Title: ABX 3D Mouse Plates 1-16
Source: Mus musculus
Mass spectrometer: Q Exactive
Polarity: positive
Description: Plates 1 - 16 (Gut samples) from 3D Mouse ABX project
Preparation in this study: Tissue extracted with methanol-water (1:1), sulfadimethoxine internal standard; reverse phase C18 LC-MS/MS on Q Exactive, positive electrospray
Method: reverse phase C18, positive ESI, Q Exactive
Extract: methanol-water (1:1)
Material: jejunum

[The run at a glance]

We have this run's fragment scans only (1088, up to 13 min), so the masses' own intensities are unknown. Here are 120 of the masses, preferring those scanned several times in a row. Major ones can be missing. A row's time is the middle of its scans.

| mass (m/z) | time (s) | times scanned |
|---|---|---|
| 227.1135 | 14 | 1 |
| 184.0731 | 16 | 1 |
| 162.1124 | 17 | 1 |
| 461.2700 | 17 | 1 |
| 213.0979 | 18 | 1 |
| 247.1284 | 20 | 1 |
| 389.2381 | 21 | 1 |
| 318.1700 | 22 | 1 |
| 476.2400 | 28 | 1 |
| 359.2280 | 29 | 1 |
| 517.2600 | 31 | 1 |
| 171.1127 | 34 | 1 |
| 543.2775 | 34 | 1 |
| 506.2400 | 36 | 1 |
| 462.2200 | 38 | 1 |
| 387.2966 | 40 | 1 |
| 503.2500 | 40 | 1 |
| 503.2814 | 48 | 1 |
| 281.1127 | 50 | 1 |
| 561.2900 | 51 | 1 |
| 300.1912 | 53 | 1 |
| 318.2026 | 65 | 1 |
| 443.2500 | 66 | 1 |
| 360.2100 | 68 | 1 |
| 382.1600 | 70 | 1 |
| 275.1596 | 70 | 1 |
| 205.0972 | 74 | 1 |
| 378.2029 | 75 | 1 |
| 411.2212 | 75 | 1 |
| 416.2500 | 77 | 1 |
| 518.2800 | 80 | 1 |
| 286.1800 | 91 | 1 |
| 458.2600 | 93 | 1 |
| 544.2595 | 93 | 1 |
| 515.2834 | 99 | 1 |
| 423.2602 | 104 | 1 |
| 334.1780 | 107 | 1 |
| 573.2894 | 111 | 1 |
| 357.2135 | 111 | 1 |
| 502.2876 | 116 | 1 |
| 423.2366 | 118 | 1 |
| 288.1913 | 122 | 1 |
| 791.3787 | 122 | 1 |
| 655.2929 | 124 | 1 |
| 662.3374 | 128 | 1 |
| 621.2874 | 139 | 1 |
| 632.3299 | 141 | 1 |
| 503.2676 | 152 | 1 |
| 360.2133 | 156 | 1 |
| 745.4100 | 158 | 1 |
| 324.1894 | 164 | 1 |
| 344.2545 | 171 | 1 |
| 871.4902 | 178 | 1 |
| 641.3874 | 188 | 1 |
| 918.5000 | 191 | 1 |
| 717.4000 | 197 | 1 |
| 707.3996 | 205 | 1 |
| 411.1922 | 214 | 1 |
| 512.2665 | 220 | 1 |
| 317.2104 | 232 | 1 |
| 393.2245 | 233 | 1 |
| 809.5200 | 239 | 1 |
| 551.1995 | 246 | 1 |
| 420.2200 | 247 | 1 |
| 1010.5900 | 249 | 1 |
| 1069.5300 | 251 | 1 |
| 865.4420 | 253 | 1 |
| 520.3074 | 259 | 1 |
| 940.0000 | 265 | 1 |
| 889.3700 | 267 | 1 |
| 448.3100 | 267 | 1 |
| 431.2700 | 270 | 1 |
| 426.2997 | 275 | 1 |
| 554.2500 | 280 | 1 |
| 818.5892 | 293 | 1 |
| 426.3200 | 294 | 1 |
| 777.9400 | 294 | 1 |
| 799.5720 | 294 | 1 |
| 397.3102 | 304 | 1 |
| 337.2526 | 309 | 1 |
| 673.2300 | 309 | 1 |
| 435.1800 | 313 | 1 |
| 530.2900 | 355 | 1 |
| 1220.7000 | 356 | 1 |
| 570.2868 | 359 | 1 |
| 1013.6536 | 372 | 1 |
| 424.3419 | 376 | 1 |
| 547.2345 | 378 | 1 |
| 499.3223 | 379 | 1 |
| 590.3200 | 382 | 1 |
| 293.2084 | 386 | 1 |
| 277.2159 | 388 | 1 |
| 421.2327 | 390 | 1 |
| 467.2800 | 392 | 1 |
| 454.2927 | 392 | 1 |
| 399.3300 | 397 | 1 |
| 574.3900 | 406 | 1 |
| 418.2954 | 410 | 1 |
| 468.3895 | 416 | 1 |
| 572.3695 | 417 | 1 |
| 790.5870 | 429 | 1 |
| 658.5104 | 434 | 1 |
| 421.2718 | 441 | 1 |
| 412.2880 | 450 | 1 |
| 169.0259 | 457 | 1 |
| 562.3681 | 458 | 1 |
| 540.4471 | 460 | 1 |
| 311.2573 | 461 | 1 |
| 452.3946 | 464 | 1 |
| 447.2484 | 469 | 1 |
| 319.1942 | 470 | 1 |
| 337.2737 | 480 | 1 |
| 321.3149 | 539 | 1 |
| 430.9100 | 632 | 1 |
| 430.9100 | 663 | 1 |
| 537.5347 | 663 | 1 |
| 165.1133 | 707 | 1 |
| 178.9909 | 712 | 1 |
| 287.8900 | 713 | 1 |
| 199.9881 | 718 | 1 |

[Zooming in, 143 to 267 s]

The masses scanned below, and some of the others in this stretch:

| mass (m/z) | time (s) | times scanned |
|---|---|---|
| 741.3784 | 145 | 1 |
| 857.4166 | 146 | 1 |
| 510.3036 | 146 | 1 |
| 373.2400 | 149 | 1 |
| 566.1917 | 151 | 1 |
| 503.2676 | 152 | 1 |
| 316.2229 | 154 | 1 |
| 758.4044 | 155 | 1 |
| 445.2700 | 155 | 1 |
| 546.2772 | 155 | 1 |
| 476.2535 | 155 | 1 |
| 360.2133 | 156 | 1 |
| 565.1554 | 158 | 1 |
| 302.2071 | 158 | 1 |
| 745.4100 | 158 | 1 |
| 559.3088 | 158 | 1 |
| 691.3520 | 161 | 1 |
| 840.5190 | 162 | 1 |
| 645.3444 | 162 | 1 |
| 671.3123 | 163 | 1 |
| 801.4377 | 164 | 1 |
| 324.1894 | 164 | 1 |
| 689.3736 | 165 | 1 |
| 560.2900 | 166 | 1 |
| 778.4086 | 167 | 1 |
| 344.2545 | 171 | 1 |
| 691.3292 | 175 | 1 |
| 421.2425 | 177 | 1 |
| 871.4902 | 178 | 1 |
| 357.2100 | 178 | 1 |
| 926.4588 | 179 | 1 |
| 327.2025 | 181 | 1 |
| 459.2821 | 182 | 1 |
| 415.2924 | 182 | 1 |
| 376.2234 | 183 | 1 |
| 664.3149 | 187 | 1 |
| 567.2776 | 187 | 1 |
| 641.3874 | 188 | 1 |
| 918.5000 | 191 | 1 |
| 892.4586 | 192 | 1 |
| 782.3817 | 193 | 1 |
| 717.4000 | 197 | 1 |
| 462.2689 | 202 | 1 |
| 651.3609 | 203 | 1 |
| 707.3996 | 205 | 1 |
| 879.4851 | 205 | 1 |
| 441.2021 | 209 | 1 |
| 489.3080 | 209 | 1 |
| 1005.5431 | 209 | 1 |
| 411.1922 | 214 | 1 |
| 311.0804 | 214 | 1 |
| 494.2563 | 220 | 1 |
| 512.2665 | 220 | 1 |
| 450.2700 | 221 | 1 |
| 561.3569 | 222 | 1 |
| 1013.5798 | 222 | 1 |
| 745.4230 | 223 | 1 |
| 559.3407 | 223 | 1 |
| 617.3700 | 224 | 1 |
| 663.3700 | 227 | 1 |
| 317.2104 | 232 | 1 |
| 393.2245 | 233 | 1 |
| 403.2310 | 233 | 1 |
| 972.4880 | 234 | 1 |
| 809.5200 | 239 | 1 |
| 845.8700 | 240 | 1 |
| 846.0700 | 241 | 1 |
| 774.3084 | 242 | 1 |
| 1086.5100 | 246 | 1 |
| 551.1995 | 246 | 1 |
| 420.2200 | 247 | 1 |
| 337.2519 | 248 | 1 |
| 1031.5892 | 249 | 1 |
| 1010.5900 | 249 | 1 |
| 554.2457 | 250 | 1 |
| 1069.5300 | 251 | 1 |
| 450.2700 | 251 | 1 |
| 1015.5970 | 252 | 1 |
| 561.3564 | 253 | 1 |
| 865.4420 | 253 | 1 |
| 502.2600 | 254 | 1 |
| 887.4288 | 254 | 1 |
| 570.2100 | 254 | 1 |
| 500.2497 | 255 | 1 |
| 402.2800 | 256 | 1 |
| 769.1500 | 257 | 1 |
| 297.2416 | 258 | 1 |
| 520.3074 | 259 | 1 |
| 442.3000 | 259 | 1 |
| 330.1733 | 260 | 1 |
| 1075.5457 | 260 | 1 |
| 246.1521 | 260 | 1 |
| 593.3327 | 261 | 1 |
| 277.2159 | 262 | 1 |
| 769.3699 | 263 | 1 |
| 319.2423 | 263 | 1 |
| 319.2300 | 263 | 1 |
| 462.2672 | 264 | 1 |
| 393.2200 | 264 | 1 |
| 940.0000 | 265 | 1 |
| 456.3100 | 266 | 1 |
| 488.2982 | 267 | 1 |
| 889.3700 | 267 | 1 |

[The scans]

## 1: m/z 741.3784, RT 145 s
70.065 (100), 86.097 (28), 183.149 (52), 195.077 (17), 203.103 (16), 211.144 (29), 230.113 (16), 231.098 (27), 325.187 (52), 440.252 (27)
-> C32H53N8O12+; most likely C32H52N8O12 as [M+H]+. No structure assigned.
Assigned peaks: 70.065 C4H8N+; 86.097 C5H12N+; 183.149 C10H19N2O+; 195.077 C9H11N2O3+; 203.103 C8H15N2O4+; 211.144 C11H19N2O2+; 230.113 C9H16N3O4+; 231.098 C9H15N2O5+; 440.252 C20H34N5O6+
Possible structures for C32H52N8O12 [M+H]+ (probability): CC(C)CC(NC(=O)C1CCCN1C(=O)C(C)NC(=O)C(CCC(=O)O)NC(=O)C(N)C(C)O)C(=O)NC(CC(N)=O)C(=O)N1CCCC1C(=O)O (in silico): 0.12; none of these: 0.88

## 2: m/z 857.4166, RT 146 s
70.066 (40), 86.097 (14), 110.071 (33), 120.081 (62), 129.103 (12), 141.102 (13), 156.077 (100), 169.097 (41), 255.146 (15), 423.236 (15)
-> Tentative composition C39H57N10O12+.
Assigned peaks: 70.066 C4H8N+; 86.097 C5H12N+; 110.071 C5H8N3+; 120.081 C8H10N+; 141.102 C7H13N2O+; 156.077 C6H10N3O2+; 169.097 C8H13N2O2+; 255.146 C11H19N4O3+

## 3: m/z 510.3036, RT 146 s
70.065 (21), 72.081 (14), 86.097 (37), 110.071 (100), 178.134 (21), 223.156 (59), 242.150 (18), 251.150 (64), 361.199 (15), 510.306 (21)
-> C23H40N7O6+; most likely C23H39N7O6 as [M+H]+. No structure assigned.
Assigned peaks: 70.065 C4H8N+; 72.081 C4H10N+; 86.097 C5H12N+; 110.071 C5H8N3+; 178.134 C10H16N3+; 223.156 C11H19N4O+; 242.150 C11H20N3O3+; 251.150 C12H19N4O2+; 361.199 C17H25N6O3+; 510.306 C23H40N7O6+ precursor

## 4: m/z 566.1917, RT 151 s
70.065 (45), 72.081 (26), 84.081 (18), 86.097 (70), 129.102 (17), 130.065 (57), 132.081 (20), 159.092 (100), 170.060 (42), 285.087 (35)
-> C24H32N5O9S+; most likely C24H31N5O9S as [M+H]+. No structure assigned. Class: Polypeptides.
Assigned peaks: 70.065 C4H8N+; 72.081 C4H10N+; 84.081 C5H10N+; 86.097 C5H12N+; 130.065 C9H8N+; 132.081 C9H10N+; 159.092 C10H11N2+
Possible structures for C24H31N5O9S [M+H]+ (probability): CSCCC(NC(=O)C(CC(=O)O)NC(=O)C(CC(=O)O)NC(=O)C(N)Cc1c[nH]c2ccccc12)C(=O)O (in silico): 0.22; none of these: 0.78

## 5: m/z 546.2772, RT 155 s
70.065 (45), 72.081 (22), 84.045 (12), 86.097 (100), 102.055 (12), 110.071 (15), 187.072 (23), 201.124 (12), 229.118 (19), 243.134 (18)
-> C23H40N5O10+; most likely C23H39N5O10 as [M+H]+. No structure assigned.
Assigned peaks: 70.065 C4H8N+; 72.081 C4H10N+; 84.045 C4H6NO+; 86.097 C5H12N+; 102.055 C4H8NO2+; 110.071 C5H8N3+; 187.072 C7H11N2O4+; 201.124 C9H17N2O3+; 229.118 C10H17N2O4+; 243.134 C11H19N2O4+

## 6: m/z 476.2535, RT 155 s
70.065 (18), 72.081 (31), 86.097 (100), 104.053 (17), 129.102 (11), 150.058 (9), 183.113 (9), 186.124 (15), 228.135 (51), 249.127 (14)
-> C20H38N5O6S+; most likely C20H37N5O6S as [M+H]+. No structure assigned. Class: Polypeptides.
Assigned peaks: 70.065 C4H8N+; 72.081 C4H10N+; 86.097 C5H12N+; 104.053 C4H10NS+; 150.058 C5H12NO2S+; 183.113 C9H15N2O2+; 186.124 C8H16N3O2+; 228.135 C10H18N3O3+
Possible structures for C20H37N5O6S [M+H]+ (probability): CCC(C)C(N)C(=O)NC(CC(N)=O)C(=O)NC(C(=O)NC(CCSC)C(=O)O)C(C)C (in silico): 0.14; none of these: 0.86

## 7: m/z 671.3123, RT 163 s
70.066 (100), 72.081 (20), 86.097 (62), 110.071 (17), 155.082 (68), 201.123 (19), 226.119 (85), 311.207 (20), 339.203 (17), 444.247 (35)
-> C29H44N8NaO9+; most likely C29H44N8O9 as [M+Na]+. No structure assigned. Another ion of the same compound would help confirm this.
Assigned peaks: 70.066 C4H8N+; 72.081 C4H10N+; 86.097 C5H12N+; 110.071 C5H8N3+; 155.082 C7H11N2O2+; 201.123 C9H17N2O3+; 226.119 C10H16N3O3+

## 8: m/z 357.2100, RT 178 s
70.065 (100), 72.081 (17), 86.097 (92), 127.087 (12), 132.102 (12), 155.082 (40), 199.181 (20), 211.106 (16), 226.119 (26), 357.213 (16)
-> Small ions: 155.082 C7H11N2O2+, 132.102 C6H14NO2+, 127.087 C6H11N2O+, 86.097 C5H12N+, 72.081 C4H10N+, 70.065 C4H8N+.

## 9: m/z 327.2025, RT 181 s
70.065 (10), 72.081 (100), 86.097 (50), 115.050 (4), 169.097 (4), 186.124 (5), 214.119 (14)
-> Composition C15H27N4O4+; not identified further.
Assigned peaks: 70.065 C4H8N+; 72.081 C4H10N+; 86.097 C5H12N+; 115.050 C4H7N2O2+; 169.097 C8H13N2O2+; 186.124 C8H16N3O2+; 214.119 C9H16N3O3+

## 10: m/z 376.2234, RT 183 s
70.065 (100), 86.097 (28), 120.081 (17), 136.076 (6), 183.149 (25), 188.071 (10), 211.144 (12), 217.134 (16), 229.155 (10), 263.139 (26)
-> C20H30N3O4+; most likely C20H29N3O4 as [M+H]+. No structure assigned.
Assigned peaks: 70.065 C4H8N+; 86.097 C5H12N+; 120.081 C8H10N+; 136.076 C8H10NO+; 183.149 C10H19N2O+; 188.071 C11H10NO2+; 211.144 C11H19N2O2+; 217.134 C13H17N2O+; 229.155 C11H21N2O3+; 263.139 C14H19N2O3+

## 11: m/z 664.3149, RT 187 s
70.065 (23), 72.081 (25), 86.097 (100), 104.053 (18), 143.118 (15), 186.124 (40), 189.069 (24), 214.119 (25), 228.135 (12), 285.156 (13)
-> C27H50N7O8S2+; most likely C27H49N7O8S2 as [M+H]+. No structure assigned. Class: Carboxylic acids and derivatives.
Assigned peaks: 70.065 C4H8N+; 72.081 C4H10N+; 86.097 C5H12N+; 104.053 C4H10NS+; 143.118 C7H15N2O+; 186.124 C8H16N3O2+; 214.119 C9H16N3O3+; 228.135 C10H18N3O3+
Possible structures for C27H49N7O8S2 [M+H]+ (probability): CCC(C)C(NC(=O)CNC(=O)C(N)CCSC)C(=O)NC(CC(N)=O)C(=O)NC(C(=O)NC(CCSC)C(=O)O)C(C)C (in silico): 0.12; none of these: 0.88

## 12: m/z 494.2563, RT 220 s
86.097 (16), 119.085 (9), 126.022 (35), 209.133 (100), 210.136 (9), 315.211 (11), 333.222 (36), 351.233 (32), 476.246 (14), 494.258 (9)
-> Tentative composition C26H40NO6S+. Class: Steroids and steroid derivatives.
Assigned peaks: 86.097 C5H12N+; 119.085 C9H11+; 126.022 C2H8NO3S+; 209.133 C16H17+; 315.211 C24H27+; 333.222 C24H29O+; 351.233 C24H31O2+; 476.246 C26H38NO5S+; 494.258 C26H40NO6S+ precursor

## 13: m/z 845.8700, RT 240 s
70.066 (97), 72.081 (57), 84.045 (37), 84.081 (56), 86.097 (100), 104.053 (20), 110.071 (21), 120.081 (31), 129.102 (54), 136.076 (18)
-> Small ions: 136.076 C8H10NO+, 120.081 C8H10N+, 110.071 C5H8N3+, 86.097 C5H12N+, 84.081 C5H10N+, 84.045 C4H6NO+, 72.081 C4H10N+, 70.066 C4H8N+.

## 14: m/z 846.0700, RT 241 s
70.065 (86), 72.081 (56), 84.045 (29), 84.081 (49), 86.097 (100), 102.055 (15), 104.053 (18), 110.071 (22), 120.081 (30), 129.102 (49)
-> Small ions: 120.081 C8H10N+, 110.071 C5H8N3+, 102.055 C4H8NO2+, 86.097 C5H12N+, 84.081 C5H10N+, 84.045 C4H6NO+, 72.081 C4H10N+, 70.065 C4H8N+.

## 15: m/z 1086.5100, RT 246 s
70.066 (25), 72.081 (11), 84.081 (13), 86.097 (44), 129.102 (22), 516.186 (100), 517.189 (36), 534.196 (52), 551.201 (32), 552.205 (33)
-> Small ions: 86.097 C5H12N+, 84.081 C5H10N+, 72.081 C4H10N+, 70.066 C4H8N+.

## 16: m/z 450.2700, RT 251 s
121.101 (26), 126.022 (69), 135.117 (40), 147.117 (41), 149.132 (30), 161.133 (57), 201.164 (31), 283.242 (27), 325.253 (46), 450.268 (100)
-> [M+H-2H2O]+ of C25H43NO6S; a weak lead is CC(CC(=O)NCCS(=O)(=O)O)C1CCC2C3C(O)CC4CC(O)CCC4(C)C3CCC12C or something close to it. Class: Steroids and steroid derivatives.
Assigned peaks: 121.101 C9H13+; 126.022 C2H8NO3S+; 135.117 C10H15+; 147.117 C11H15+; 149.132 C11H17+; 161.133 C12H17+; 201.164 C15H21+; 283.242 C21H31+; 325.253 C23H33O+; 450.268 C25H40NO4S+ precursor

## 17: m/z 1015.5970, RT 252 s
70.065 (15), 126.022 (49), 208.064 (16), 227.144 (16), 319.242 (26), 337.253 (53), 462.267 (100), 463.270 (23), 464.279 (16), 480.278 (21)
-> Small ions: 70.065 C4H8N+.

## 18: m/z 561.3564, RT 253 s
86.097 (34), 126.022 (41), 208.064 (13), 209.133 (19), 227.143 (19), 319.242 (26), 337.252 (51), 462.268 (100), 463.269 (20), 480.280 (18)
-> C28H53N2O7S+; most likely C28H49NO7S as [M+NH4]+. No structure assigned. Class: Steroids and steroid derivatives.
Assigned peaks: 86.097 C5H12N+; 126.022 C2H8NO3S+; 208.064 C7H14NO4S+; 227.143 C16H19O+; 319.242 C16H35N2O2S+; 337.252 C16H37N2O3S+; 462.268 C26H40NO4S+; 480.280 C26H42NO5S+

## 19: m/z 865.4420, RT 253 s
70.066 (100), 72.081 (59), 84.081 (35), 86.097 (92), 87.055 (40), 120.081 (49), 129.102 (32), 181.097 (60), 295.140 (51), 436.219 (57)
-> Small ions: 120.081 C8H10N+, 87.055 C3H7N2O+, 86.097 C5H12N+, 84.081 C5H10N+, 72.081 C4H10N+, 70.066 C4H8N+.

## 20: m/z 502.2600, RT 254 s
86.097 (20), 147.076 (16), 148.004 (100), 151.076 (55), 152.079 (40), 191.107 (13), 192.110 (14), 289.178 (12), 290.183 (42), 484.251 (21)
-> Tentative composition C26H41NNaO5S+.
Assigned peaks: 86.097 C5H12N+; 151.076 C9H11O2+; 191.107 C12H15O2+; 289.178 C16H26NaO3+; 484.251 C26H39NNaO4S+

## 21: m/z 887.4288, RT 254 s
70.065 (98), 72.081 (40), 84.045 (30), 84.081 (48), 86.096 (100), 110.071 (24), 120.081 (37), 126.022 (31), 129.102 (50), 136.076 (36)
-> Small ions: 136.076 C8H10NO+, 120.081 C8H10N+, 110.071 C5H8N3+, 86.096 C5H12N+, 84.081 C5H10N+, 84.045 C4H6NO+, 72.081 C4H10N+, 70.065 C4H8N+.

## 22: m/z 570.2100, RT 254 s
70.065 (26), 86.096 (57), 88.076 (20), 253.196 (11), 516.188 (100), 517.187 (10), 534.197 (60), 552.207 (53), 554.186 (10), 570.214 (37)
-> Small ions: 88.076 C4H10NO+, 86.096 C5H12N+, 70.065 C4H8N+.

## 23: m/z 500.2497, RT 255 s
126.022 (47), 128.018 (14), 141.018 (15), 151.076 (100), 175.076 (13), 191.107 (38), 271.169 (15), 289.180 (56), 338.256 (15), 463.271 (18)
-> C24H38NO10+; most likely C24H34O10 as [M+NH4]+. No structure assigned.
Assigned peaks: 141.018 C6H5O4+; 151.076 C9H11O2+; 175.076 C11H11O2+; 191.107 C12H15O2+; 271.169 C18H23O2+; 289.180 C18H25O3+

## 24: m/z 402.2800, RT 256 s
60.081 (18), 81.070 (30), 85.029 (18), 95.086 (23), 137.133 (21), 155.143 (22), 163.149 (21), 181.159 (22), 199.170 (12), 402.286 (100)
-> Small ions: 163.149 C12H19+, 155.143 C10H19O+, 137.133 C10H17+, 95.086 C7H11+, 85.029 C4H5O2+, 81.070 C6H9+, 60.081 C3H10N+.

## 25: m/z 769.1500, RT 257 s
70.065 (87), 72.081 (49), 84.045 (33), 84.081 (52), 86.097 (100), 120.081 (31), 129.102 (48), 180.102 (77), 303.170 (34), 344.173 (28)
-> Small ions: 120.081 C8H10N+, 86.097 C5H12N+, 84.081 C5H10N+, 84.045 C4H6NO+, 72.081 C4H10N+, 70.065 C4H8N+.

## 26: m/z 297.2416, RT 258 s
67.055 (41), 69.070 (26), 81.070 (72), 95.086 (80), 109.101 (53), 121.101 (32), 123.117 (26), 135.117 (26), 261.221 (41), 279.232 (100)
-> A weak lead: FA 18:1;O2, C18H34O4, [M+H-H2O]+.
Assigned peaks: 67.055 C5H7+; 69.070 C5H9+; 81.070 C6H9+; 95.086 C7H11+; 109.101 C8H13+; 121.101 C9H13+; 123.117 C9H15+; 135.117 C10H15+; 261.221 C18H29O+; 279.232 C18H31O2+

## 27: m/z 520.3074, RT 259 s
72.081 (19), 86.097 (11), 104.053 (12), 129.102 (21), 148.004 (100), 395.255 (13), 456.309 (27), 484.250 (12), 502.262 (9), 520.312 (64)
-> Small ions: 86.097 C5H12N+, 72.081 C4H10N+.

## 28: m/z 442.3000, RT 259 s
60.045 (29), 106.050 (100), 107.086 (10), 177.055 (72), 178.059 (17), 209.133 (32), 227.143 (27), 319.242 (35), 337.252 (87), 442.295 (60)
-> Small ions: 107.086 C8H11+, 106.050 C3H8NO3+, 60.045 C2H6NO+.

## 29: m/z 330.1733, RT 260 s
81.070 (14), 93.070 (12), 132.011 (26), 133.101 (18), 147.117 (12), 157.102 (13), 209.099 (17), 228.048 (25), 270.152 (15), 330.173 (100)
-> Tentative composition C16H28NO4S+.
Assigned peaks: 81.070 C6H9+; 93.070 C7H9+; 132.011 C4H6NO2S+; 133.101 C10H13+; 147.117 C11H15+; 157.102 C12H13+; 209.099 C12H17OS+; 270.152 C14H24NO2S+; 330.173 C16H28NO4S+ precursor
Possible structures for C16H27NO4S [M+H]+ (probability): COC(=O)CCCCCCC=CCCC1NC(C(=O)O)CS1 (in silico): 0.11; none of these: 0.89

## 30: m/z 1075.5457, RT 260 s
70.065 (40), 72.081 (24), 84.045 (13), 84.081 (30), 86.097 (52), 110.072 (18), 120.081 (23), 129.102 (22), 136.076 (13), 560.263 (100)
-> Small ions: 136.076 C8H10NO+, 120.081 C8H10N+, 110.072 C5H8N3+, 86.097 C5H12N+, 84.081 C5H10N+, 84.045 C4H6NO+, 72.081 C4H10N+, 70.065 C4H8N+.

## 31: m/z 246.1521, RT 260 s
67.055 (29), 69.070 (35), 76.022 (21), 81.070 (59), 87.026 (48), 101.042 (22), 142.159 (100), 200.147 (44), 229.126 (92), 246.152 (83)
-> Likely 2-octyl-1,3-thiazolidine-4-carboxylic acid, CCCCCCCCC1NC(C(=O)O)CS1 (C12H23NO2S, [M+H]+). Class: Carboxylic acids and derivatives.
Assigned peaks: 67.055 C5H7+; 69.070 C5H9+; 76.022 C2H6NS+; 81.070 C6H9+; 87.026 C4H7S+; 101.042 C5H9S+; 142.159 C9H20N+; 200.147 C11H22NS+; 229.126 C12H21O2S+; 246.152 C12H24NO2S+ precursor
Possible structures for C12H23NO2S [M+H]+ (probability): 2-octyl-1,3-thiazolidine-4-carboxylic acid, CCCCCCCCC1NC(C(=O)O)CS1: 0.70; none of these: 0.30

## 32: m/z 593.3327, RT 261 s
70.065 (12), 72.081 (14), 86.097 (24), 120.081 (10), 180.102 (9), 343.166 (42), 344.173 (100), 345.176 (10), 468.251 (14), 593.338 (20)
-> C33H45N4O6+; most likely C33H44N4O6 as [M+H]+. No structure assigned. Class: Tetrapyrroles and derivatives.
Assigned peaks: 70.065 C4H8N+; 72.081 C4H10N+; 86.097 C5H12N+; 120.081 C8H10N+; 180.102 C10H14NO2+; 343.166 C19H23N2O4+; 344.173 C19H24N2O4+•; 593.338 C33H45N4O6+ precursor
Possible structures for C33H44N4O6 [M+H]+ (probability): CCC1=C(C)C(Cc2[nH]c(C=C3N=C(CC4NC(=O)C(C)C4CC)C(C)=C3CCC(=O)O)c(CCC(=O)O)c2C)NC1=O (in silico): 0.16; none of these: 0.84

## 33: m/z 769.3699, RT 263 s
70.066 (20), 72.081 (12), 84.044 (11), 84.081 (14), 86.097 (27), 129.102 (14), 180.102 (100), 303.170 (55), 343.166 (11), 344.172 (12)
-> Small ions: 86.097 C5H12N+, 84.081 C5H10N+, 84.044 C4H6NO+, 72.081 C4H10N+, 70.066 C4H8N+.

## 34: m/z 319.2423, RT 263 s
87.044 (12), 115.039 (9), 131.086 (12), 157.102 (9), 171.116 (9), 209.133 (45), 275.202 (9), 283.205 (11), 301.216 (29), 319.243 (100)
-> Tentative composition C24H31+. This scan alone may not settle the call.
Assigned peaks: 131.086 C10H11+; 157.102 C12H13+; 171.116 C13H15+; 209.133 C16H17+; 319.243 C24H31+ precursor

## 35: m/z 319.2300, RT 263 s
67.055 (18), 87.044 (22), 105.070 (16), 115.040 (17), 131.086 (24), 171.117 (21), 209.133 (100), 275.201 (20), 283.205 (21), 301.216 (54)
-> Small ions: 115.040 C5H7O3+, 105.070 C8H9+, 87.044 C4H7O2+, 67.055 C5H7+.

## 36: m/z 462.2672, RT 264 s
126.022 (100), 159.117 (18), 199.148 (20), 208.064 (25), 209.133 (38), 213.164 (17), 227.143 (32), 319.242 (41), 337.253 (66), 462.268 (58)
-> Tentative composition C26H40NO4S+.
Assigned peaks: 126.022 C2H8NO3S+; 159.117 C12H15+; 199.148 C15H19+; 208.064 C7H14NO4S+; 209.133 C16H17+; 213.164 C16H21+; 227.143 C16H19O+; 319.242 C24H31+; 337.253 C24H33O+; 462.268 C26H40NO4S+ precursor

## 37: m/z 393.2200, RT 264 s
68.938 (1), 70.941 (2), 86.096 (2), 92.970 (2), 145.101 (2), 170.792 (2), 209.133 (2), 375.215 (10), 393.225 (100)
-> Small ions: 145.101 C11H13+, 86.096 C5H12N+.

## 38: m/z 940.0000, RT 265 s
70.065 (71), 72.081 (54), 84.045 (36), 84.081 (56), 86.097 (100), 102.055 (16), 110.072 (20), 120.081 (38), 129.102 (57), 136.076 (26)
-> Small ions: 136.076 C8H10NO+, 120.081 C8H10N+, 102.055 C4H8NO2+, 86.097 C5H12N+, 84.081 C5H10N+, 84.045 C4H6NO+, 72.081 C4H10N+, 70.065 C4H8N+.

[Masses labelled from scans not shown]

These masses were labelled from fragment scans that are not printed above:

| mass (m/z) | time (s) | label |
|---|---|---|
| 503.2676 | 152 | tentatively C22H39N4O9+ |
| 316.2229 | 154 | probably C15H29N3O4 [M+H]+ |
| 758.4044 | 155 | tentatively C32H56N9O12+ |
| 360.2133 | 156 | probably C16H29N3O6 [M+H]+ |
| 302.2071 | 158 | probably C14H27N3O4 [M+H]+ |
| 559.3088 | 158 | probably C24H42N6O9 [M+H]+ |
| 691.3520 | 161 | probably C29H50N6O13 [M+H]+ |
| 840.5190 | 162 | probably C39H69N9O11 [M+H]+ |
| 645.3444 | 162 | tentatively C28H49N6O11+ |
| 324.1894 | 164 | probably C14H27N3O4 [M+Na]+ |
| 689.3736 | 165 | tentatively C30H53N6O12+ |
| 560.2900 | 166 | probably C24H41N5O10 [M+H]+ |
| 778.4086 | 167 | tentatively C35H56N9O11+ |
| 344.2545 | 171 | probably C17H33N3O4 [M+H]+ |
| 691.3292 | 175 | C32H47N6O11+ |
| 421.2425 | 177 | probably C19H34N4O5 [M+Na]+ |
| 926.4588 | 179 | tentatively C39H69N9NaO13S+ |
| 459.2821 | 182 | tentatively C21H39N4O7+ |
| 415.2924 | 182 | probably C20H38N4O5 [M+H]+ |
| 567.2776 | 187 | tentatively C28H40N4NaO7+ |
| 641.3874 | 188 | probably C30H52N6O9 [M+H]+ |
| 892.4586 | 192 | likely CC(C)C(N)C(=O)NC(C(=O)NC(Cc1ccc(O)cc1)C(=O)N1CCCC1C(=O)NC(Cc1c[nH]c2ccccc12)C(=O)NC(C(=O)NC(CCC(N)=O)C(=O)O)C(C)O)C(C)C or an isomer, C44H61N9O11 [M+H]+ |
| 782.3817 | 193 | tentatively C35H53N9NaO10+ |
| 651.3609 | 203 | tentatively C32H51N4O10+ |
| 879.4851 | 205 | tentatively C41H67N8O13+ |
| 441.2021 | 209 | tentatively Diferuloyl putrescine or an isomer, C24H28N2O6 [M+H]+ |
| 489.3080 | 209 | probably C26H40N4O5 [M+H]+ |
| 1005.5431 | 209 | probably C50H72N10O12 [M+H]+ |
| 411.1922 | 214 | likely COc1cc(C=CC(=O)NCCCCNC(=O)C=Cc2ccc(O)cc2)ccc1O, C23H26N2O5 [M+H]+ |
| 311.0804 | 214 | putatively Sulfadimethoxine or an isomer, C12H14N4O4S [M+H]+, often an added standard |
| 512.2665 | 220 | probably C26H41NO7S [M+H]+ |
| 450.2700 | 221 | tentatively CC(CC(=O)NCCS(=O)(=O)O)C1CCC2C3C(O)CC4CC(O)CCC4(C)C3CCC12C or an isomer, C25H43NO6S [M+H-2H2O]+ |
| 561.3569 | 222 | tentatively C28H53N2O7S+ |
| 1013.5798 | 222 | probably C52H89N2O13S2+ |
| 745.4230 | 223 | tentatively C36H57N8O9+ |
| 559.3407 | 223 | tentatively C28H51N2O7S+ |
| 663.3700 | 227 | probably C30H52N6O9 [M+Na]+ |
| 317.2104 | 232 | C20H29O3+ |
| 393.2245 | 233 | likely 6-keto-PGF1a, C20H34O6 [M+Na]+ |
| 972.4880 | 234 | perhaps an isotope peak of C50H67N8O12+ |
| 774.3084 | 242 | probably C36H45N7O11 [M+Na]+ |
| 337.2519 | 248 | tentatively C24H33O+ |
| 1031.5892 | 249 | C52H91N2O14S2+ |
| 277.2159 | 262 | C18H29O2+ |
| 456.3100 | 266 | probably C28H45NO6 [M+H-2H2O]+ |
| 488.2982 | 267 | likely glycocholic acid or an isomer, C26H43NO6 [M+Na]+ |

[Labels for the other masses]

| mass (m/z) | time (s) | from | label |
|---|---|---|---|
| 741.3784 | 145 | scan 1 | probably C32H52N8O12 [M+H]+ |
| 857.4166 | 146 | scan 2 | tentatively C39H57N10O12+ |
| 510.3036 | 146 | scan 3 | probably C23H39N7O6 [M+H]+ |
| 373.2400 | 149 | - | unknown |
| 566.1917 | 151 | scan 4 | probably C24H31N5O9S [M+H]+ |
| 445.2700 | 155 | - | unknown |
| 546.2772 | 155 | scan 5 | probably C23H39N5O10 [M+H]+ |
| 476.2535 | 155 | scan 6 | probably C20H37N5O6S [M+H]+ |
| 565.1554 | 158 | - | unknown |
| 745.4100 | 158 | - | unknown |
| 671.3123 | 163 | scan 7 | probably C29H44N8O9 [M+Na]+ |
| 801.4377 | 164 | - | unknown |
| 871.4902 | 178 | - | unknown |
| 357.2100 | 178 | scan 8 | unknown |
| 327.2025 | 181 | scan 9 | C15H27N4O4+ |
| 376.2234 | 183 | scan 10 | probably C20H29N3O4 [M+H]+ |
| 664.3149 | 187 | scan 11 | probably C27H49N7O8S2 [M+H]+ |
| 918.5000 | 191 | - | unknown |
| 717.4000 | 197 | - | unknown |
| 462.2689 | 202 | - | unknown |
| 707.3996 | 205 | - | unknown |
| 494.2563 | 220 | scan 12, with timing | probably [M+H-H2O]+ of the molecule that gives 512.2665 (C26H41NO7S) |
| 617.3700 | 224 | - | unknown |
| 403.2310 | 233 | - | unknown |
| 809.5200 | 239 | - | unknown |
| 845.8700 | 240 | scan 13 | unknown |
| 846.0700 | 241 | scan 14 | unknown |
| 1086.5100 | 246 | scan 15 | unknown |
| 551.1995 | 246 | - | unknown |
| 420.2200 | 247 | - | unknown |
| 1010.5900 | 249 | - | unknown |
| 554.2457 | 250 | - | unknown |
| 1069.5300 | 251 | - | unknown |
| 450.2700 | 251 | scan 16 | tentatively CC(CC(=O)NCCS(=O)(=O)O)C1CCC2C3C(O)CC4CC(O)CCC4(C)C3CCC12C or an isomer, C25H43NO6S [M+H-2H2O]+ |
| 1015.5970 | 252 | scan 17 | unknown |
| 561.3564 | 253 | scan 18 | probably C28H49NO7S [M+NH4]+ |
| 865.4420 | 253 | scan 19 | unknown |
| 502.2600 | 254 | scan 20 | tentatively C26H41NNaO5S+ |
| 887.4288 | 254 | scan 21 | unknown |
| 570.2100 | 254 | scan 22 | unknown |
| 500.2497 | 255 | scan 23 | probably C24H34O10 [M+NH4]+ |
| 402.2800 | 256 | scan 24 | unknown |
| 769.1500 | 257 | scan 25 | unknown |
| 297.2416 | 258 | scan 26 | tentatively FA 18:1;O2, C18H34O4 [M+H-H2O]+ |
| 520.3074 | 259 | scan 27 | unknown |
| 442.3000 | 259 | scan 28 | unknown |
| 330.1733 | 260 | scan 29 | tentatively C16H28NO4S+ |
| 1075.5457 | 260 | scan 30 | unknown |
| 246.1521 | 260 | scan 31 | likely 2-octyl-1,3-thiazolidine-4-carboxylic acid, C12H23NO2S [M+H]+ |
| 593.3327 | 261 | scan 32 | probably C33H44N4O6 [M+H]+ |
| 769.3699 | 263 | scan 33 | unknown |
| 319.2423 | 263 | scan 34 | tentatively C24H31+ |
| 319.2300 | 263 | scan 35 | unknown |
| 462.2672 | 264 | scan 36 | tentatively C26H40NO4S+ |
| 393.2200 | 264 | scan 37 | unknown |
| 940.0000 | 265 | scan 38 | unknown |
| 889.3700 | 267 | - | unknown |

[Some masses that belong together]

- At 220 s, 2 masses probably come from one molecule, C26H41NO7S: 512.2665 [M+H]+ and 494.2563 [M+H-H2O]+.